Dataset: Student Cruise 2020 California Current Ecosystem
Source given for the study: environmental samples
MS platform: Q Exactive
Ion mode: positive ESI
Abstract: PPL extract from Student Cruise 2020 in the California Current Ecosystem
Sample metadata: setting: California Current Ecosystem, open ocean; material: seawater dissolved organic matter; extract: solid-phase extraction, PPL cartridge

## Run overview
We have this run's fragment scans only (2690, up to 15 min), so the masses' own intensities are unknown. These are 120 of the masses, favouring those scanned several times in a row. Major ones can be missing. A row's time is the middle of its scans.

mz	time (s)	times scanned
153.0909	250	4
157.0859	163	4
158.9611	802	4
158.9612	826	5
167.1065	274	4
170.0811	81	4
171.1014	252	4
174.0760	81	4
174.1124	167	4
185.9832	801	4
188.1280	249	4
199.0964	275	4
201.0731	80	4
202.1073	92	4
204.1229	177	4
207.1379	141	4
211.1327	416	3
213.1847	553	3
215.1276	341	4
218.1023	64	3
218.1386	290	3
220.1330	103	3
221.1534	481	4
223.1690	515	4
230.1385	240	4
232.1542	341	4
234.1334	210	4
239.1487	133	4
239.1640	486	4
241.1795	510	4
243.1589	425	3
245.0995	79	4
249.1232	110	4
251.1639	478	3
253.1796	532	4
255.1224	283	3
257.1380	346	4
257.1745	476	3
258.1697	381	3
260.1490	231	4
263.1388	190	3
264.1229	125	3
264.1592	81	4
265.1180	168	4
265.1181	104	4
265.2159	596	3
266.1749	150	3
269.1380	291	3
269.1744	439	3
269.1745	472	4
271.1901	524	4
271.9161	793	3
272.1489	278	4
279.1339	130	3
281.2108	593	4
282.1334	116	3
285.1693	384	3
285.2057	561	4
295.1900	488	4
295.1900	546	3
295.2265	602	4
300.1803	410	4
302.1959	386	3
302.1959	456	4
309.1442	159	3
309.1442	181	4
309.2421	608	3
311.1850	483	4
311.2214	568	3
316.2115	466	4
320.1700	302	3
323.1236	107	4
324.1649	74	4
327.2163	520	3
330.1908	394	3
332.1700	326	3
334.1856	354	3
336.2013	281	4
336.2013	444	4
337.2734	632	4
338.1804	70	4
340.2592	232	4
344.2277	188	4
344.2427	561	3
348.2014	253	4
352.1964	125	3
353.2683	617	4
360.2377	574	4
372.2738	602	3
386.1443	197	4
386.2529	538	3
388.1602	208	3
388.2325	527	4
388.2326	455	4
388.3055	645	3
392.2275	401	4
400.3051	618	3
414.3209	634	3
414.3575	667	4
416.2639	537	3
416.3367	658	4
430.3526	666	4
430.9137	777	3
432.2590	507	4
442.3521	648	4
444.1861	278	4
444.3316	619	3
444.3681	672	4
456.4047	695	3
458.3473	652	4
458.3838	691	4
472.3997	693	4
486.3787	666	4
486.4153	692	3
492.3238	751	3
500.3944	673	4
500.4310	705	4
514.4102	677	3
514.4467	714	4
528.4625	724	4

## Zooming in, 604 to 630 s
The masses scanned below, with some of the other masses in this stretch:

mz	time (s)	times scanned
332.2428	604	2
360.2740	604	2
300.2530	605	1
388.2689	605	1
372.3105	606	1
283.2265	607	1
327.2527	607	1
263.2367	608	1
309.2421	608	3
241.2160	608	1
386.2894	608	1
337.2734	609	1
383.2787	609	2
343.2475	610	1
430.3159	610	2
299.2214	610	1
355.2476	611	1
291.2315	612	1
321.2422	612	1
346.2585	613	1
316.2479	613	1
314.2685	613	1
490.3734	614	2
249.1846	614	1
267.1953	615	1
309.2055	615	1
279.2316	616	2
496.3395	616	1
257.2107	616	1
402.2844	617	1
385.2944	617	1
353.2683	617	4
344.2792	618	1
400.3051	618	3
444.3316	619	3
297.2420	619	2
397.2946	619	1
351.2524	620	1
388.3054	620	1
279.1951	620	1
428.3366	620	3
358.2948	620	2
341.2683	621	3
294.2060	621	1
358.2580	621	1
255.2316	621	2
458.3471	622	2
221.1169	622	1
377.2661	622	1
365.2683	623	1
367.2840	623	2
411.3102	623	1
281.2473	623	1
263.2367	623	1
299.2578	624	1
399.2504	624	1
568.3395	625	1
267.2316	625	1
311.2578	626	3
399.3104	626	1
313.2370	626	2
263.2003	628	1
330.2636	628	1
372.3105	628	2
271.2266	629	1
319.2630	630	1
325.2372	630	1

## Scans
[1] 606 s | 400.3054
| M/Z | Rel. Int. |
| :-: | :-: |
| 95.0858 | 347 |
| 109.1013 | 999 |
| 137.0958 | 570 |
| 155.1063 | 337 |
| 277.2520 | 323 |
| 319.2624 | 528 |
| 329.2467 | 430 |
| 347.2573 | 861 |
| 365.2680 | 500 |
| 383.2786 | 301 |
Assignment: Likely formula C22H38O5 ([M+NH4]+, ion C22H42NO5+).
Peak assignments:
  95.0858 C7H11+
  109.1013 C8H13+
  155.1063 C9H15O2+
  277.2520 C19H33O+ (loss of C3H9NO4)
  319.2624 C21H35O2+
  347.2573 C22H35O3+ (loss of 2 H2O + NH3)
  365.2680 C22H37O4+ (loss of H2O + NH3)
  383.2786 C22H39O5+ (loss of NH3)

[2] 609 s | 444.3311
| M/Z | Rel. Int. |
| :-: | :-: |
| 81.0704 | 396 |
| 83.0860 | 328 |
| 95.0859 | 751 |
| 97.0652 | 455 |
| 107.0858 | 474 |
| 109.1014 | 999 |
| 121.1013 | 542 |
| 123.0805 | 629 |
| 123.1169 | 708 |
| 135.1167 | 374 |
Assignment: Likely formula C24H42O6 ([M+NH4]+, ion C24H46NO6+).
Peak assignments:
  81.0704 C6H9+
  83.0860 C6H11+
  95.0859 C7H11+
  97.0652 C6H9O+
  107.0858 C8H11+
  109.1014 C8H13+

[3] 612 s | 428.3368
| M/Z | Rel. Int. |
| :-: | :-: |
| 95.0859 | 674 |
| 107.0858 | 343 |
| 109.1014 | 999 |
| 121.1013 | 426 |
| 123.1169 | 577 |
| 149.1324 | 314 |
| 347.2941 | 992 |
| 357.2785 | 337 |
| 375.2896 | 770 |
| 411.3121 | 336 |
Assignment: Likely formula C24H42O5 ([M+NH4]+, ion C24H46NO5+).
Peak assignments:
  95.0859 C7H11+
  107.0858 C8H11+
  109.1014 C8H13+
  149.1324 C11H17+
  347.2941 C23H39O2+
  357.2785 C24H37O2+
  375.2896 C24H39O3+ (loss of 2 H2O + NH3)

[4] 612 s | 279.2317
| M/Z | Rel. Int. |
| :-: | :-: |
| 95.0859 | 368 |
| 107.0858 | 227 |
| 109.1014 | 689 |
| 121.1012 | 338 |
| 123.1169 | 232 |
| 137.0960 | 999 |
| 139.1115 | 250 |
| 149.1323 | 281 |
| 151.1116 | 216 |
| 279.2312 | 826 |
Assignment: Ion formula C18H31O2+; adduct and structure open.
Peak assignments:
  95.0859 C7H11+ (loss of C11H20O2)
  107.0858 C8H11+ (loss of C10H20O2)
  109.1014 C8H13+ (loss of C10H18O2)
  139.1115 C9H15O+ (loss of C9H16O)
  149.1323 C11H17+ (loss of C7H14O2)
  151.1116 C10H15O+ (loss of C8H16O)
  279.2312 C18H31O2+ (precursor)

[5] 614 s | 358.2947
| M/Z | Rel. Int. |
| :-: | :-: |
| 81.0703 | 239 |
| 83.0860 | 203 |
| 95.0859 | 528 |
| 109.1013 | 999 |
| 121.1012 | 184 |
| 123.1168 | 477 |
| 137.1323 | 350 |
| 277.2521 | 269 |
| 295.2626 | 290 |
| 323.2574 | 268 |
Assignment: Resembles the [M+NH4]+ spectrum of Neodihydroprotolichesterinic acid (CC1C(=O)OC(CCCCCCCCCC(C)(C)C)C1C(=O)O, m/z 344.2795); the precursor differs by +CH2. That gives C20H36O4 ([M+NH4]+). The scaffold is a hypothesis.
Peak assignments:
  81.0703 C6H9+
  83.0860 C6H11+
  95.0859 C7H11+
  109.1013 C8H13+
  137.1323 C10H17+
  277.2521 C19H33O+
  295.2626 C19H35O2+ (loss of CH5NO2)
  323.2574 C20H35O3+ (loss of H2O + NH3)

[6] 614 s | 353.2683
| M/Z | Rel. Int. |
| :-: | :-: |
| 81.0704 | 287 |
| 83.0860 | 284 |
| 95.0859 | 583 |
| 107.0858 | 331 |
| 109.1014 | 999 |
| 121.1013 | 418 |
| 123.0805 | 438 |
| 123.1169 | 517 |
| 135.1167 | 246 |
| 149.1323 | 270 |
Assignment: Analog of FA 20:2; mass difference +43.9898, +CO2. Likely C21H36O4, observed as [M+H]+. The link is tentative.
Peak assignments:
  81.0704 C6H9+
  83.0860 C6H11+
  95.0859 C7H11+
  107.0858 C8H11+
  109.1014 C8H13+
  149.1323 C11H17+

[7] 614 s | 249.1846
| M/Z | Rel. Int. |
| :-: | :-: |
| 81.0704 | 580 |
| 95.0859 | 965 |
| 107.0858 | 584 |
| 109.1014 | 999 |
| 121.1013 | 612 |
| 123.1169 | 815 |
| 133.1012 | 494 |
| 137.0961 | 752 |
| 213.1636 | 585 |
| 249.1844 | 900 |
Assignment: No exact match. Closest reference: 5-hydroxyculmorin, CC1(C)C(O)CCC2(C)C3C(O)CC2(C)C(O)C31 ([M+H-H2O]+ 237.1849), shifted by +12.0000 (+C). Ion formula C16H25O2+. Treat the relationship as a lead only.
Peak assignments:
  81.0704 C6H9+ (loss of C10H16O2)
  95.0859 C7H11+ (loss of C9H14O2)
  107.0858 C8H11+ (loss of C8H14O2)
  109.1014 C8H13+ (loss of C8H12O2)
  213.1636 C16H21+ (loss of 2 H2O)
  249.1844 C16H25O2+ (precursor)

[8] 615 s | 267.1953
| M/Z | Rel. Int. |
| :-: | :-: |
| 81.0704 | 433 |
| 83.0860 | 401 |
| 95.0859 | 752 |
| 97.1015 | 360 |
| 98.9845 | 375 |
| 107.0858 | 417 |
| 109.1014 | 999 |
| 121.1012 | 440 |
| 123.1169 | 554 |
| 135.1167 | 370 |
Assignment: Likely formula C16H26O3 ([M+H]+, ion C16H27O3+).
Peak assignments:
  81.0704 C6H9+ (loss of C10H18O3)
  83.0860 C6H11+ (loss of C10H16O3)
  95.0859 C7H11+ (loss of C9H16O3)
  97.1015 C7H13+ (loss of C9H14O3)
  107.0858 C8H11+ (loss of C8H16O3)
  109.1014 C8H13+ (loss of C8H14O3)

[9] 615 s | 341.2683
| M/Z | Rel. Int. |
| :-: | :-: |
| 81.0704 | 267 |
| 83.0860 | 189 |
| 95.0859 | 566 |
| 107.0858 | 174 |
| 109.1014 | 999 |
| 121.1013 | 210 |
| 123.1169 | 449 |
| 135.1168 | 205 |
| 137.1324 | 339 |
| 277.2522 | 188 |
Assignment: Appears at about the same time as scan 5, and the two masses fit one molecule, C20H36O4, as [M+NH4]+ there and [M+H]+ here. So this ion is probably C20H37O4+.
Peak assignments:
  81.0704 C6H9+
  83.0860 C6H11+
  95.0859 C7H11+
  107.0858 C8H11+
  109.1014 C8H13+
  137.1324 C10H17+

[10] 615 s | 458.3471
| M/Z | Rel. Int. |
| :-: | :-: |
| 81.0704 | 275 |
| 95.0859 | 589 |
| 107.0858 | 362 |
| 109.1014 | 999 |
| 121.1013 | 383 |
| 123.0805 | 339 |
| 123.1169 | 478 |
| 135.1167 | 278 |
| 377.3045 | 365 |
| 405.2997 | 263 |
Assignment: Likely formula C25H44O6 ([M+NH4]+, ion C25H48NO6+).
Peak assignments:
  81.0704 C6H9+
  95.0859 C7H11+
  107.0858 C8H11+
  109.1014 C8H13+
  377.3045 C24H41O3+
  405.2997 C25H41O4+ (loss of 2 H2O + NH3)

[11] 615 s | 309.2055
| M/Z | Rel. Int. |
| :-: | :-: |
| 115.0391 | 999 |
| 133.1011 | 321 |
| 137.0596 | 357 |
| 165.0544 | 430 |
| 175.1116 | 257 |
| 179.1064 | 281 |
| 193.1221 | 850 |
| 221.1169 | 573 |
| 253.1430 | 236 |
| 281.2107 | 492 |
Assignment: Ion formula C18H29O4+; adduct and structure open.
Peak assignments:
  115.0391 C5H7O3+ (loss of C13H22O)
  137.0596 C8H9O2+ (loss of C10H20O2)
  165.0544 C9H9O3+ (loss of C9H20O)
  175.1116 C12H15O+ (loss of C6H14O3)
  179.1064 C11H15O2+ (loss of C7H14O2)
  193.1221 C12H17O2+ (loss of C6H12O2)
  221.1169 C13H17O3+ (loss of C5H12O)
  253.1430 C14H21O4+ (loss of C4H8)
  281.2107 C17H29O3+ (loss of CO)

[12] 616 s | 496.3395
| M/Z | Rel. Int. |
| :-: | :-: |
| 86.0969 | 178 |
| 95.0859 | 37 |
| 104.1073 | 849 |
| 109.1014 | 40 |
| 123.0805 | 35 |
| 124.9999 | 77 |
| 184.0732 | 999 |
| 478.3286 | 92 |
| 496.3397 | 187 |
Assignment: lysophosphatidylcholine; LPC 16:0; C24H50NO7P; [M+H]+.
Peak assignments:
  86.0969 C5H12N+
  104.1073 C5H14NO+
  109.1014 C8H13+
  124.9999 C2H6O4P+
  184.0732 C5H15NO4P+
  478.3286 C24H49NO6P+ (loss of H2O)
  496.3397 C24H51NO7P+ (precursor)

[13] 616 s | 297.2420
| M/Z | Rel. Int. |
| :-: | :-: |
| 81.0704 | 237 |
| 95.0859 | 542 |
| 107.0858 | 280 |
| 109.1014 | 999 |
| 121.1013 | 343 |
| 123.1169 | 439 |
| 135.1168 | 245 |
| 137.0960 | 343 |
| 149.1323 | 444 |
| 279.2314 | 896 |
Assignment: Ion formula C18H33O3+; adduct and structure open.
Peak assignments:
  81.0704 C6H9+
  95.0859 C7H11+
  107.0858 C8H11+ (loss of C10H22O3)
  109.1014 C8H13+ (loss of C10H20O3)
  149.1323 C11H17+ (loss of C7H16O3)
  279.2314 C18H31O2+ (loss of H2O)

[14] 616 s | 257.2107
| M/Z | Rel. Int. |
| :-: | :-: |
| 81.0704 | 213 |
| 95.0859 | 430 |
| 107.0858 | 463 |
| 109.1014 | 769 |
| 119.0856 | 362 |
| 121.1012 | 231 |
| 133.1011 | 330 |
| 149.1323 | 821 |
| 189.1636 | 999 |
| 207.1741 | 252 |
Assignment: Likely formula C15H28O3 ([M+H]+, ion C15H29O3+).
Peak assignments:
  81.0704 C6H9+ (loss of C9H20O3)
  95.0859 C7H11+ (loss of C8H18O3)
  107.0858 C8H11+
  109.1014 C8H13+ (loss of C7H16O3)
  119.0856 C9H11+
  189.1636 C14H21+
  207.1741 C14H23O+

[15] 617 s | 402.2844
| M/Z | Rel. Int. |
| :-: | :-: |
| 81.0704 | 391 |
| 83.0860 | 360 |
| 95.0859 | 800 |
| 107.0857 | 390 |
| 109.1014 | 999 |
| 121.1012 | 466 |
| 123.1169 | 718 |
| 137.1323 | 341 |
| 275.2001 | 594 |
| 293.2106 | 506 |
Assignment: Likely formula C21H36O6 ([M+NH4]+, ion C21H40NO6+).
Peak assignments:
  81.0704 C6H9+
  83.0860 C6H11+
  95.0859 C7H11+
  107.0857 C8H11+
  109.1014 C8H13+
  137.1323 C10H17+
  275.2001 C18H27O2+
  293.2106 C18H29O3+

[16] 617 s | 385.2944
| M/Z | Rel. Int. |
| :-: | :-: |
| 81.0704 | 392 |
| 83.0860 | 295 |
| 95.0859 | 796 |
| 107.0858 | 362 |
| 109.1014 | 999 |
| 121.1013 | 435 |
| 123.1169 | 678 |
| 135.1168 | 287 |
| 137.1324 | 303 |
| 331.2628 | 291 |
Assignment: Likely formula C22H40O5 ([M+H]+, ion C22H41O5+).
Peak assignments:
  81.0704 C6H9+
  83.0860 C6H11+
  95.0859 C7H11+
  107.0858 C8H11+
  109.1014 C8H13+
  137.1324 C10H17+
  331.2628 C22H35O2+ (loss of 3 H2O)

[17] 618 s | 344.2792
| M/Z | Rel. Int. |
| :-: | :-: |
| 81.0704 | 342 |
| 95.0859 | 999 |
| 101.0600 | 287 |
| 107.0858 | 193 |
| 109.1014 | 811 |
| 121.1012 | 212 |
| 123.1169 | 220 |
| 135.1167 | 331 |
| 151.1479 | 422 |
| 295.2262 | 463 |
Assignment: Ion formula C19H38NO4+; adduct and structure open.
Peak assignments:
  81.0704 C6H9+
  95.0859 C7H11+
  101.0600 C5H9O2+
  107.0858 C8H11+
  109.1014 C8H13+
  151.1479 C11H19+ (loss of C8H19NO4)
  295.2262 C18H31O3+

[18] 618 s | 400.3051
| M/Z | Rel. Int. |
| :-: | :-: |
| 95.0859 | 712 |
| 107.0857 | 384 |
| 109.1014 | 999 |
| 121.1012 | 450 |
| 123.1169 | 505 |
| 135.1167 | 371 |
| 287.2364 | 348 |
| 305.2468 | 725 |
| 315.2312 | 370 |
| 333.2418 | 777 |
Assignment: Ion formula C22H42NO5+; adduct and structure open.
Peak assignments:
  95.0859 C7H11+
  107.0857 C8H11+
  109.1014 C8H13+
  287.2364 C20H31O+
  305.2468 C20H33O2+
  315.2312 C21H31O2+
  333.2418 C21H33O3+

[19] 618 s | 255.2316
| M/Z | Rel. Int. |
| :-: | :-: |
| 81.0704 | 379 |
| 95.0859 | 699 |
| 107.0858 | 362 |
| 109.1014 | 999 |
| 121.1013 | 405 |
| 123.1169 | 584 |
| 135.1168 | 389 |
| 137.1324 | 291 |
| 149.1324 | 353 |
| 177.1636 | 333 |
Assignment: Ion formula C16H31O2+; adduct and structure open.
Peak assignments:
  81.0704 C6H9+ (loss of C10H22O2)
  95.0859 C7H11+ (loss of C9H20O2)
  107.0858 C8H11+
  109.1014 C8H13+ (loss of C8H18O2)
  137.1324 C10H17+ (loss of C6H14O2)
  177.1636 C13H21+

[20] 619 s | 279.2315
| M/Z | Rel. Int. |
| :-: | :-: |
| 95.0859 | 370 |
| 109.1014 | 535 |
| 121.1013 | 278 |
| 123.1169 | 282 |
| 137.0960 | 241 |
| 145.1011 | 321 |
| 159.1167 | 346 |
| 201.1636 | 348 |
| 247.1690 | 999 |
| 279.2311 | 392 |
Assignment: Ion formula C18H31O2+; adduct and structure open.
Peak assignments:
  95.0859 C7H11+ (loss of C11H20O2)
  109.1014 C8H13+ (loss of C10H18O2)
  145.1011 C11H13+
  201.1636 C15H21+
  279.2311 C18H31O2+ (precursor)

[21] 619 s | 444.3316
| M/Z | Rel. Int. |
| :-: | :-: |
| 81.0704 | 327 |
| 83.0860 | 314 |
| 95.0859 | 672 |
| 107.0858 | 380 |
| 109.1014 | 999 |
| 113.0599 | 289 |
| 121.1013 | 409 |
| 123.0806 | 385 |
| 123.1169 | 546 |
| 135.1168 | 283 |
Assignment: Likely formula C24H42O6 ([M+NH4]+, ion C24H46NO6+).
Peak assignments:
  81.0704 C6H9+
  83.0860 C6H11+
  95.0859 C7H11+
  107.0858 C8H11+
  109.1014 C8H13+
  113.0599 C6H9O2+

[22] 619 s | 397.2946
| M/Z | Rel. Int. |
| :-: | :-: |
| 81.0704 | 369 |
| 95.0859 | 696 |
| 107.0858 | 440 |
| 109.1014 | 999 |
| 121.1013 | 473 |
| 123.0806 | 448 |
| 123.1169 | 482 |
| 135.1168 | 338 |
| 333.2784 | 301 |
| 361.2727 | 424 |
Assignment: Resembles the [M+H]+ spectrum of Neodihydroprotolichesterinic acid (CC1C(=O)OC(CCCCCCCCCC(C)(C)C)C1C(=O)O, m/z 327.2530); the precursor differs by +C4H6O. Ion C23H41O5+, neutral C23H40O5. The scaffold is a hypothesis.
Peak assignments:
  81.0704 C6H9+
  95.0859 C7H11+
  107.0858 C8H11+
  109.1014 C8H13+
  333.2784 C22H37O2+ (loss of CH2O2 + H2O)

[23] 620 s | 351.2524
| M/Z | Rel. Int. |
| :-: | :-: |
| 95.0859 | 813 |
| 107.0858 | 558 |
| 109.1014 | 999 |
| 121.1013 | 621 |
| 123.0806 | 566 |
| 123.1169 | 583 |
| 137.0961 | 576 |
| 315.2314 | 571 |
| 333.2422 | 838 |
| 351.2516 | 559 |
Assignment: Ion formula C21H35O4+; adduct and structure open.
Peak assignments:
  95.0859 C7H11+
  107.0858 C8H11+
  109.1014 C8H13+
  315.2314 C21H31O2+ (loss of 2 H2O)
  333.2422 C21H33O3+ (loss of H2O)
  351.2516 C21H35O4+ (precursor)

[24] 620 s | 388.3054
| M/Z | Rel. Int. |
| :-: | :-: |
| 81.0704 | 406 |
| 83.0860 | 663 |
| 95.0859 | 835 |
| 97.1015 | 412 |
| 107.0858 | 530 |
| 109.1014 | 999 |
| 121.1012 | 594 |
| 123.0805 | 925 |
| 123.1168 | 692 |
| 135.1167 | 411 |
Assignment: Ion formula C21H42NO5+; adduct and structure open.
Peak assignments:
  81.0704 C6H9+
  83.0860 C6H11+
  95.0859 C7H11+
  97.1015 C7H13+
  107.0858 C8H11+
  109.1014 C8H13+

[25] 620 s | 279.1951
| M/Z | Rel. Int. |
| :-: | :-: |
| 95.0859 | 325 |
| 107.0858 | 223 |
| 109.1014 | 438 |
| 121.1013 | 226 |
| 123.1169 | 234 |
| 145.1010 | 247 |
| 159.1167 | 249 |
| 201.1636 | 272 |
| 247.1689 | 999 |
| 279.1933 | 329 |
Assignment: Ion formula C17H27O3+; adduct and structure open.
Peak assignments:
  95.0859 C7H11+ (loss of C10H16O3)
  107.0858 C8H11+ (loss of C9H16O3)
  109.1014 C8H13+ (loss of C9H14O3)
  145.1010 C11H13+ (loss of C6H14O3)
  159.1167 C12H15+ (loss of C5H12O3)
  201.1636 C15H21+ (loss of C2H6O3)
  247.1689 C16H23O2+ (loss of CH4O)
  279.1933 C17H27O3+ (precursor)

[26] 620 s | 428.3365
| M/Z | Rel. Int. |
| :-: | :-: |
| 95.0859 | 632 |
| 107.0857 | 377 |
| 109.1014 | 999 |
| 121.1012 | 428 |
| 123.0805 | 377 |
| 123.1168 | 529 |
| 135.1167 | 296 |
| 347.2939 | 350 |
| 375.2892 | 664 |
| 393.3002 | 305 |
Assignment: Ion formula C24H46NO5+; adduct and structure open.
Peak assignments:
  95.0859 C7H11+
  107.0857 C8H11+
  109.1014 C8H13+
  347.2939 C23H39O2+
  375.2892 C24H39O3+ (loss of 2 H2O + NH3)
  393.3002 C24H41O4+ (loss of H2O + NH3)

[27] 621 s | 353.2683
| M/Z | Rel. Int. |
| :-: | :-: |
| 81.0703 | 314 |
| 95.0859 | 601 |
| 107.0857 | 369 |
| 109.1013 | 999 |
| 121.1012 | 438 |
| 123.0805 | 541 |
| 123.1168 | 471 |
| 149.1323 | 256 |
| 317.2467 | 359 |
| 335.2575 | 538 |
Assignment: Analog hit: FA 20:2 | [M+H]+ | delta +43.9898 | +CO2. So [M+H]+ of C21H36O4. The formula is firmer than the structure.
Peak assignments:
  81.0703 C6H9+
  95.0859 C7H11+
  107.0857 C8H11+
  109.1013 C8H13+
  149.1323 C11H17+
  335.2575 C21H35O3+ (loss of H2O)

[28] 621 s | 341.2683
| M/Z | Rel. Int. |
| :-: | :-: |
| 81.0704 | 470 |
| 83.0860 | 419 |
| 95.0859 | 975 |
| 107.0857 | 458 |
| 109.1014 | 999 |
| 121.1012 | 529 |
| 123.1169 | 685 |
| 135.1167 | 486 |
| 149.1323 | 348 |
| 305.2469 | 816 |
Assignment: Comes out with scan 5, and together they fit one molecule, C20H36O4, as [M+NH4]+ there and [M+H]+ here. The ion is then C20H37O4+.
Peak assignments:
  81.0704 C6H9+
  83.0860 C6H11+
  95.0859 C7H11+
  107.0857 C8H11+
  109.1014 C8H13+
  149.1323 C11H17+ (loss of C9H20O4)
  305.2469 C20H33O2+ (loss of 2 H2O)

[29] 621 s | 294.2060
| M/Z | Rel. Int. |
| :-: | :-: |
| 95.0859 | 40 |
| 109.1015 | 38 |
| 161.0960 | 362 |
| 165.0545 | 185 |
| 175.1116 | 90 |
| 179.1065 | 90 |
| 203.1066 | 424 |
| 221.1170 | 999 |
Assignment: Ion formula C17H28NO3+; adduct and structure open.
Peak assignments:
  161.0960 C11H13O+ (loss of C6H15NO2)
  165.0545 C9H9O3+ (loss of C8H19N)
  175.1116 C12H15O+ (loss of C5H13NO2)
  179.1065 C11H15O2+ (loss of C6H13NO)
  221.1170 C13H17O3+ (loss of C4H11N)

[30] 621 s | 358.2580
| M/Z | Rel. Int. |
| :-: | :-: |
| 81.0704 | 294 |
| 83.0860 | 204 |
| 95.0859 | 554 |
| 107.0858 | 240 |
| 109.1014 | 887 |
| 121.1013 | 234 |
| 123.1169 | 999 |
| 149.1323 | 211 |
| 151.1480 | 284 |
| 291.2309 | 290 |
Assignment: Likely formula C19H32O5 ([M+NH4]+, ion C19H36NO5+).
Peak assignments:
  81.0704 C6H9+
  83.0860 C6H11+
  95.0859 C7H11+
  107.0858 C8H11+
  109.1014 C8H13+
  149.1323 C11H17+
  151.1480 C11H19+

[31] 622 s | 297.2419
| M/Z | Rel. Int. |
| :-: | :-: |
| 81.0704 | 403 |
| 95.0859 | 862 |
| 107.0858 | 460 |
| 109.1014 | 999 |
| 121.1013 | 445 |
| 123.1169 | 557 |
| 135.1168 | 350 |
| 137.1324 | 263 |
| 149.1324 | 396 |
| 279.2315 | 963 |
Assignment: Ion formula C18H33O3+; adduct and structure open.
Peak assignments:
  81.0704 C6H9+
  95.0859 C7H11+
  107.0858 C8H11+ (loss of C10H22O3)
  109.1014 C8H13+ (loss of C10H20O3)
  137.1324 C10H17+ (loss of C8H16O3)
  149.1324 C11H17+ (loss of C7H16O3)
  279.2315 C18H31O2+ (loss of H2O)

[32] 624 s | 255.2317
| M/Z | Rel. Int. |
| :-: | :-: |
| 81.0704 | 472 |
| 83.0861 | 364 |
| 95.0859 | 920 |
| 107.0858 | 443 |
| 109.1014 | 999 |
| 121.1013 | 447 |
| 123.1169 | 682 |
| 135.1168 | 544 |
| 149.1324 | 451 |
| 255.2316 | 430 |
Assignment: Ion formula C16H31O2+; adduct and structure open.
Peak assignments:
  81.0704 C6H9+ (loss of C10H22O2)
  83.0861 C6H11+ (loss of C10H20O2)
  95.0859 C7H11+ (loss of C9H20O2)
  107.0858 C8H11+
  109.1014 C8H13+ (loss of C8H18O2)
  255.2316 C16H31O2+ (precursor)

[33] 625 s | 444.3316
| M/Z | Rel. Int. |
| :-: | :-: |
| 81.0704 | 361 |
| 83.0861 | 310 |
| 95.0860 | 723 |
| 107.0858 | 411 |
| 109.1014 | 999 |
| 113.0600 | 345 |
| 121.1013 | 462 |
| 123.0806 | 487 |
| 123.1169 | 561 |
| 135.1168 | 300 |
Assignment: Likely formula C24H42O6 ([M+NH4]+, ion C24H46NO6+).
Peak assignments:
  81.0704 C6H9+
  83.0861 C6H11+
  95.0860 C7H11+
  107.0858 C8H11+
  109.1014 C8H13+
  113.0600 C6H9O2+

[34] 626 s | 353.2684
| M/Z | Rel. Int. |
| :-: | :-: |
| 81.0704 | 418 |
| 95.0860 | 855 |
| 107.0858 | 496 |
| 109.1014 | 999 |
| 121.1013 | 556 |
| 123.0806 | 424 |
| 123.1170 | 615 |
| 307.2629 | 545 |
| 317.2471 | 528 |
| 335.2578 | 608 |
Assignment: Likely formula C21H36O4 ([M+H]+, ion C21H37O4+).
Peak assignments:
  81.0704 C6H9+
  95.0860 C7H11+
  107.0858 C8H11+
  109.1014 C8H13+
  307.2629 C20H35O2+ (loss of CH2O2)
  317.2471 C21H33O2+ (loss of 2 H2O)
  335.2578 C21H35O3+ (loss of H2O)

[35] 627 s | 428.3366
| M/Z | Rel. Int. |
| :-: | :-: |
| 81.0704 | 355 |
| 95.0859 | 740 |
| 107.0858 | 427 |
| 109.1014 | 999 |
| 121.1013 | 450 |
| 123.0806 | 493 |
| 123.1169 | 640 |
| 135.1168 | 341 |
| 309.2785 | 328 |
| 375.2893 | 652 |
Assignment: Ion formula C24H46NO5+; adduct and structure open.
Peak assignments:
  81.0704 C6H9+
  95.0859 C7H11+
  107.0858 C8H11+
  109.1014 C8H13+
  309.2785 C20H37O2+ (loss of C4H9NO3)
  375.2893 C24H39O3+ (loss of 2 H2O + NH3)

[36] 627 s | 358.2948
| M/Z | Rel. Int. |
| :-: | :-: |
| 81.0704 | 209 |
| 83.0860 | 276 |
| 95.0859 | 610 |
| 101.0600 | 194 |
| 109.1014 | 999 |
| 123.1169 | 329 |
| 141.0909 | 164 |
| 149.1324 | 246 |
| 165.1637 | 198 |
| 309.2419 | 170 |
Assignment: Likely formula C20H36O4 ([M+NH4]+, ion C20H40NO4+).
Peak assignments:
  81.0704 C6H9+
  83.0860 C6H11+
  95.0859 C7H11+
  101.0600 C5H9O2+
  109.1014 C8H13+
  141.0909 C8H13O2+
  149.1324 C11H17+
  165.1637 C12H21+ (loss of C8H19NO4)
  309.2419 C19H33O3+

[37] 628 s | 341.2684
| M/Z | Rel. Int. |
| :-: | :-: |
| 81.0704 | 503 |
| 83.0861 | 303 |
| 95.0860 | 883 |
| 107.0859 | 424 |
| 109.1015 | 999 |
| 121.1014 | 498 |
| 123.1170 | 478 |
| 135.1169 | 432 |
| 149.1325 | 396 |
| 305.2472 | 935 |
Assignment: This mass peaks at the same time as that of scan 5, and the two masses fit one molecule, C20H36O4, as [M+NH4]+ there and [M+H]+ here. The ion is then C20H37O4+.
Peak assignments:
  81.0704 C6H9+
  83.0861 C6H11+
  95.0860 C7H11+
  107.0859 C8H11+
  109.1015 C8H13+
  149.1325 C11H17+ (loss of C9H20O4)
  305.2472 C20H33O2+ (loss of 2 H2O)

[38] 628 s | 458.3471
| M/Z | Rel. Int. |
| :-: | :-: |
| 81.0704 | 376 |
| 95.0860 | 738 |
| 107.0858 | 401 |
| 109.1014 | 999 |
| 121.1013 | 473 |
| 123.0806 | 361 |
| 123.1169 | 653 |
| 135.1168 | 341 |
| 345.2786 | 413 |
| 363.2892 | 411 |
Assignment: Likely formula C25H44O6 ([M+NH4]+, ion C25H48NO6+).
Peak assignments:
  81.0704 C6H9+
  95.0860 C7H11+
  107.0858 C8H11+
  109.1014 C8H13+
  345.2786 C23H37O2+
  363.2892 C23H39O3+

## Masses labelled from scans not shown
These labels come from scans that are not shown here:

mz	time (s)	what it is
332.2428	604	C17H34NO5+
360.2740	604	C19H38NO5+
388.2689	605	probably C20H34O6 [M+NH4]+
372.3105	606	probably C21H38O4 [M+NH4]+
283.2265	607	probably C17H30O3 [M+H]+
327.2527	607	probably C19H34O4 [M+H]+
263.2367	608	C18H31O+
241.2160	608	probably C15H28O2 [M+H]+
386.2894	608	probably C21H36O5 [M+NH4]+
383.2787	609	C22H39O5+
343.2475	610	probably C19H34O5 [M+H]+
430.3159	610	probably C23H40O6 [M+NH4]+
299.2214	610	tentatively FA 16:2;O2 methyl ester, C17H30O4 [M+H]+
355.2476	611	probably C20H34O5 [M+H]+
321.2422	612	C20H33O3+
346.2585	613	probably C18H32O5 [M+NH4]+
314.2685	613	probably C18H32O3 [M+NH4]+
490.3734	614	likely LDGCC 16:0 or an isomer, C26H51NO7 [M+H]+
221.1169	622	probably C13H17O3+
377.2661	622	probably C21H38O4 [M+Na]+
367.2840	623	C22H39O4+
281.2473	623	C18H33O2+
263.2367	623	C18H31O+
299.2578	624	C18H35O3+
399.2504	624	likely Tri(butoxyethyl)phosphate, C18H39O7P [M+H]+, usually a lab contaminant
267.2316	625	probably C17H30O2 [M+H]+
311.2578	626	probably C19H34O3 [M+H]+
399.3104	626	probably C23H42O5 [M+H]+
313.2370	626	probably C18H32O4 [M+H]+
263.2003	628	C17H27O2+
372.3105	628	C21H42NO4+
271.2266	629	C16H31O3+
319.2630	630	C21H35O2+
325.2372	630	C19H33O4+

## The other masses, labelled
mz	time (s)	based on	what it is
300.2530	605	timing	probably [M+NH4]+ of the molecule that gives 283.2265 (C17H30O3)
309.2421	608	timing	probably [M+H-H2O]+ of the molecule that gives 327.2527 (C19H34O4)
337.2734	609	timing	probably [M+H-H2O]+ of the molecule that gives 372.3105 (C21H38O4)
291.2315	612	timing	probably [M+H-2H2O]+ of the molecule that gives 327.2527 (C19H34O4)
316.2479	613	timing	probably [M+NH4]+ of the molecule that gives 299.2214 (tentatively FA 16:2;O2 methyl ester)
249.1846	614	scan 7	C16H25O2+
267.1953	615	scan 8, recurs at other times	probably C16H26O3 [M+H]+ (perhaps background, or a peak's tail)
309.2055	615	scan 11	C18H29O4+
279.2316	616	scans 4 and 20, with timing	probably [M+H-H2O]+ of the molecule that gives 314.2685 (C18H32O3)
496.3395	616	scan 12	LPC 16:0, C24H50NO7P [M+H]+
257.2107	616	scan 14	probably C15H28O3 [M+H]+
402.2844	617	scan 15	probably C21H36O6 [M+NH4]+
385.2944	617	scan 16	probably C22H40O5 [M+H]+
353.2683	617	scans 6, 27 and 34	probably C21H36O4 [M+H]+
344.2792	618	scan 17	C19H38NO4+
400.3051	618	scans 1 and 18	probably C22H38O5 [M+NH4]+
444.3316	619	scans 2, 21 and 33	probably C24H42O6 [M+NH4]+
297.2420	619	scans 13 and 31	C18H33O3+
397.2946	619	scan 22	probably C23H40O5 [M+H]+
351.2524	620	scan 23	C21H35O4+
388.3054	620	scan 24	C21H42NO5+
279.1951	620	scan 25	C17H27O3+
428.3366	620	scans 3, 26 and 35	probably C24H42O5 [M+NH4]+
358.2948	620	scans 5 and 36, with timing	probably [M+NH4]+ of the molecule that gives 341.2683 (C20H36O4)
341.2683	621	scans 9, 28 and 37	probably C20H36O4 [M+H]+
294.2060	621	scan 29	C17H28NO3+
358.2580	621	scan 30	probably C19H32O5 [M+NH4]+
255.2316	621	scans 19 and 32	C16H31O2+
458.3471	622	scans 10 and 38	probably C25H44O6 [M+NH4]+
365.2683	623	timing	probably [M+H-H2O]+ of the molecule that gives 400.3051 (C22H38O5)
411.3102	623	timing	probably [M+H]+ of the molecule that gives 428.3366 (C24H42O5)
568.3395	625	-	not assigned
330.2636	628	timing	probably [M+NH4]+ of the molecule that gives 313.2370 (C18H32O4)

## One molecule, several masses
- At 606 s, 2 masses probably come from one molecule, C21H38O4: 372.3105 [M+NH4]+ and 337.2734 [M+H-H2O]+.
- At 607 s, 2 masses probably come from one molecule, C17H30O3: 283.2265 [M+H]+ and 300.2530 [M+NH4]+.
- At 607 s, 3 masses probably come from one molecule, C19H34O4: 327.2527 [M+H]+, 309.2421 [M+H-H2O]+ and 291.2315 [M+H-2H2O]+.
- At 610 s, 2 masses probably come from one molecule, tentatively FA 16:2;O2 methyl ester (C17H30O4): 299.2214 [M+H]+ and 316.2479 [M+NH4]+.
- At 613 s, 2 masses probably come from one molecule, C18H32O3: 314.2685 [M+NH4]+ and 279.2316 [M+H-H2O]+.
- At 618 s, 2 masses probably come from one molecule, C22H38O5: 400.3051 [M+NH4]+ and 365.2683 [M+H-H2O]+.
- At 620 s, 2 masses probably come from one molecule, C24H42O5: 428.3366 [M+NH4]+ and 411.3102 [M+H]+.
- At 621 s, 2 masses probably come from one molecule, C20H36O4: 341.2683 [M+H]+ and 358.2948 [M+NH4]+.
- At 626 s, 2 masses probably come from one molecule, C18H32O4: 313.2370 [M+H]+ and 330.2636 [M+NH4]+.